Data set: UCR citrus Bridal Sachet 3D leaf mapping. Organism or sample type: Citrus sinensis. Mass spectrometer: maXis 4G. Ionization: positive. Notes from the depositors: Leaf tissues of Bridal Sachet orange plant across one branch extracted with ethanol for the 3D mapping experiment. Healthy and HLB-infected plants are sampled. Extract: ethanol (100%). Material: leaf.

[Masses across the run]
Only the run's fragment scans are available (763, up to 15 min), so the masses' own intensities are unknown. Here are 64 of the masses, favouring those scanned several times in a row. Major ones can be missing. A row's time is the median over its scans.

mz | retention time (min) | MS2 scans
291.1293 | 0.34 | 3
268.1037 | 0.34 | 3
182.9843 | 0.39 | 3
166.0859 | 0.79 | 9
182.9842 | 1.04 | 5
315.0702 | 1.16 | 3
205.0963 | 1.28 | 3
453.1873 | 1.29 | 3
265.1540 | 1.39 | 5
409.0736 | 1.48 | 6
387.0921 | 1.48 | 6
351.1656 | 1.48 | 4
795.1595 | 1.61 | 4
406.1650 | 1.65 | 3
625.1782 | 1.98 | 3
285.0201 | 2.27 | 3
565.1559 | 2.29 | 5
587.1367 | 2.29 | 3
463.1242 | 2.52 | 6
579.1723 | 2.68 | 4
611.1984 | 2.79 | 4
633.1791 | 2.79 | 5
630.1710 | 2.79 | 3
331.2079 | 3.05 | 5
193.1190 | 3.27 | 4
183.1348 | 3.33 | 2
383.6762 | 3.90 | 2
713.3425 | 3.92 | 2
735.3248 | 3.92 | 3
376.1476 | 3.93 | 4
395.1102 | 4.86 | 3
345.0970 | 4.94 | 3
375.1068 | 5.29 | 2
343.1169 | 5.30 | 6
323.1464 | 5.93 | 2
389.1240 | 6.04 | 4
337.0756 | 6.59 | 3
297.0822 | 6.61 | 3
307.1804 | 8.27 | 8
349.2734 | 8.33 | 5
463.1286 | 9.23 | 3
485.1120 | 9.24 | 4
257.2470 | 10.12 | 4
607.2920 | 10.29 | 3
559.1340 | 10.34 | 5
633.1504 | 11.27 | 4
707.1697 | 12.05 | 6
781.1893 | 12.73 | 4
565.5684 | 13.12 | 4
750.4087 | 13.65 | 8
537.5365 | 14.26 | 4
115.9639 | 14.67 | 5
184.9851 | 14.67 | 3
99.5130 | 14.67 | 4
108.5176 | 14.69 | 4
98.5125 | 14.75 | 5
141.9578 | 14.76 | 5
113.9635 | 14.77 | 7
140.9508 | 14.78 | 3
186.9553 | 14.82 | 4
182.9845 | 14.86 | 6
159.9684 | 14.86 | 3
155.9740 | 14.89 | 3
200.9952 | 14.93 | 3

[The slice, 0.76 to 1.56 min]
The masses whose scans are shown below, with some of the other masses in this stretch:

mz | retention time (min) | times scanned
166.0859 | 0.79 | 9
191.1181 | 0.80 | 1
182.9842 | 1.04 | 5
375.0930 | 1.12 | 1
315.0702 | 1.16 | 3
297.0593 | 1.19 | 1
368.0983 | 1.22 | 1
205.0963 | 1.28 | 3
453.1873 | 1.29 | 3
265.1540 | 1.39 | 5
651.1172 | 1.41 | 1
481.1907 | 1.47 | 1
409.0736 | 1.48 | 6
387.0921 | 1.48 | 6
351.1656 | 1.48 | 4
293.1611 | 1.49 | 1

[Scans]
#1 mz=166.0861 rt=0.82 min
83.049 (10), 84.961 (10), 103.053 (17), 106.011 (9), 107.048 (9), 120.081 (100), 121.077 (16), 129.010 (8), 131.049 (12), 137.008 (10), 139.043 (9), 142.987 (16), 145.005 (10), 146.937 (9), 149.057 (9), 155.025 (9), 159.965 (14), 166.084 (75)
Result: Ion C9H12NO2+, likely [M+H]+ of C9H11NO2; structure open.
Structure candidates, most likely first:
  Cinnamic acid, O=C(O)C=Cc1ccccc1 as [M+NH4]+ (12%)
  Phenylalanine, NC(Cc1ccccc1)C(=O)O as [M+H]+ (10%)
  not listed (78%)
Fragment ions:
  83.049: C5H7O+ (loss of C4H5NO)
  103.053: C8H7+ (loss of CH5NO2)
  107.048: C7H7O+ (loss of C2H5NO)
  120.081: C8H10N+ (loss of CH2O2)
  131.049: C9H7O+ (loss of H2O + NH3)
  166.084: precursor

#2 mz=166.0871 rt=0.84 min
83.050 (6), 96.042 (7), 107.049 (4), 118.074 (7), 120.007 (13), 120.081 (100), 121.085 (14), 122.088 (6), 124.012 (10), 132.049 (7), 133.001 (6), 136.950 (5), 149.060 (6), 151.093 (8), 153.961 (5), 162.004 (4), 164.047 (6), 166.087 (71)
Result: Ion C9H12NO2+, likely [M+H]+ of C9H11NO2; structure open.
Structure candidates, most likely first:
  Cinnamic acid, O=C(O)C=Cc1ccccc1 as [M+NH4]+ (13%)
  Phenylalanine, NC(Cc1ccccc1)C(=O)O as [M+H]+ (4%)
  not listed (83%)
Fragment ions:
  83.050: C5H7O+ (loss of C4H5NO)
  107.049: C7H7O+ (loss of C2H5NO)
  120.081: C8H10N+ (loss of CH2O2)
  149.060: C9H9O2+ (loss of NH3)
  166.087: precursor

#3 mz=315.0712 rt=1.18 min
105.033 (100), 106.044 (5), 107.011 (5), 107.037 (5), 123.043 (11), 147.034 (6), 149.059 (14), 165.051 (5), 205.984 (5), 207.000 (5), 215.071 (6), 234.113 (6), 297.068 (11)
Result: Composition C13H15O9+; not identified further. This ion alone may not settle the call.
Fragment ions:
  105.033: C7H5O+
  123.043: C7H7O2+ (loss of C6H8O7)
  149.059: C9H9O2+ (loss of C4H6O7)

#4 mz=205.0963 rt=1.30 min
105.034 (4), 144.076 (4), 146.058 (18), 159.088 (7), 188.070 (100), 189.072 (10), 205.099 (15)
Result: Tryptophan, NC(Cc1c[nH]c2ccccc12)C(=O)O; C11H12N2O2, [M+H]+. No standard was run. Likely class: Indoles and derivatives.
Structure candidates for C11H12N2O2 [M+H]+, most likely first:
  Tryptophan, NC(Cc1c[nH]c2ccccc12)C(=O)O (91%)
  not listed (9%)
Fragment ions:
  105.034: C7H5O+ (loss of C4H8N2O)
  188.070: C11H10NO2+ (loss of NH3)
  205.099: precursor

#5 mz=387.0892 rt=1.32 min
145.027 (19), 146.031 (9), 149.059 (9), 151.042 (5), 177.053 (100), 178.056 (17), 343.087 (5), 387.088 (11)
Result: Ion C16H19O11+, likely [M+H]+ of C16H18O11; structure open.
Fragment ions:
  145.027: C9H5O2+
  149.059: C9H9O2+
  177.053: C10H9O3+
  387.088: precursor

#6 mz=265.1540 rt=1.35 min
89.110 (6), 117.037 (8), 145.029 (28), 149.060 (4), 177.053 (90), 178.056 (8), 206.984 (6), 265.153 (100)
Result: [M+H]+, C14H20N2O3, C(CCCN)NC(=O)C=Cc1ccc(O)c(OC)c1, Feruloylputrescine [level 2] A positional isomer or stereoisomer could give the same spectrum. (Phenylpropanoids and polyketides > Cinnamic acids and derivatives).
Fragment ions:
  145.029: C9H5O2+
  149.060: C9H9O2+ (*C=Cc1ccc(O)c(OC)c1)
  177.053: C10H9O3+ feruloyl acylium
  265.153: precursor

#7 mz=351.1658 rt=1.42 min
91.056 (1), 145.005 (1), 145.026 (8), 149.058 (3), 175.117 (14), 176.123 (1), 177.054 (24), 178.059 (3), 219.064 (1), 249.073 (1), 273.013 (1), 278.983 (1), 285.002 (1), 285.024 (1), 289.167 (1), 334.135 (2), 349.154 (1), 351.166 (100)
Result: Ion C16H23N4O5+, likely [M+H]+ of C16H22N4O5; structure open. Likely class: Carboxylic acids and derivatives.
Structure candidates for C16H22N4O5 [M+H]+, most likely first:
  COc1cc(C=CC(=O)NC(CCCNC(=N)N)C(=O)O)ccc1O (in silico) (20%)
  COc1ccc(C=CC(=O)NC(CCCN=C(N)N)C(=O)O)cc1O (6%)
  not listed (74%)
Fragment ions:
  149.058: C9H9O2+
  175.117: C6H15N4O2+ (loss of C10H8O3)
  177.054: C10H9O3+ (loss of C6H14N4O2)
  289.167: C15H21N4O2+ (loss of CH2O3)
  334.135: C16H20N3O5+ (loss of NH3)
  351.166: precursor

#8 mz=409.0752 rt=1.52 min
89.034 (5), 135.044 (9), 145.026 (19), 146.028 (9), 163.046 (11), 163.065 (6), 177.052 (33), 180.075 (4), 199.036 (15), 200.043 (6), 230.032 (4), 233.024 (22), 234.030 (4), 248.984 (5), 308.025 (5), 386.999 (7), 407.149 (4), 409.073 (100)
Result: This mass peaks at the same time as that of scan 5, and the two masses fit one molecule, C16H18O11, as [M+H]+ there and [M+Na]+ here. [M+Na]+ of C16H18O11, probably O-Feruloylgalactaric acid, COc1cc(C=CC(=O)OC(C(=O)O)C(O)C(O)C(O)C(=O)O)ccc1O. Likely class: Organooxygen compounds. This scan alone may not settle the call.
Structure candidates for C16H18O11 [M+Na]+, most likely first:
  O-Feruloylgalactaric acid, COc1cc(C=CC(=O)OC(C(=O)O)C(O)C(O)C(O)C(=O)O)ccc1O (80%)
  not listed (20%)
Fragment ions:
  135.044: C8H7O2+
  145.026: C7H6NaO2+
  177.052: C8H10NaO3+
  199.036: C10H8NaO3+
  409.073: precursor

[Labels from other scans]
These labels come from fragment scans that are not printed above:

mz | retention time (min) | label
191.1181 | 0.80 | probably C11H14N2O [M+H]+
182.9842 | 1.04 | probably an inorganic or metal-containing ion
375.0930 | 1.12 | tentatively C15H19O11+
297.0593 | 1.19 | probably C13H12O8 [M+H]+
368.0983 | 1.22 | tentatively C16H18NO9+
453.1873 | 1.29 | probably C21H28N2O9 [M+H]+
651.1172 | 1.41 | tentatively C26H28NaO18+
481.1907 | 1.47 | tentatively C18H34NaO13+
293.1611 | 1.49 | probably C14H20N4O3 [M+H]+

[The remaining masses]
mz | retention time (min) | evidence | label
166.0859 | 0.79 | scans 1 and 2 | probably C9H11NO2 [M+H]+
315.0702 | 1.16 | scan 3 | probably C13H15O9+
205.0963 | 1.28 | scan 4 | Tryptophan, C11H12N2O2 [M+H]+
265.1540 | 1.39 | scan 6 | putatively Feruloylputrescine, C14H20N2O3 [M+H]+
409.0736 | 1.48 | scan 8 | likely O-Feruloylgalactaric acid, C16H18O11 [M+Na]+
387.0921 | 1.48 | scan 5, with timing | probably [M+H]+ of the molecule that gives 409.0736 (likely O-Feruloylgalactaric acid)
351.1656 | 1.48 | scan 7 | probably C16H22N4O5 [M+H]+

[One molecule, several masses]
- At 1.48 min, 2 masses probably come from one molecule, likely O-Feruloylgalactaric acid (C16H18O11): 409.0736 [M+Na]+ and 387.0921 [M+H]+.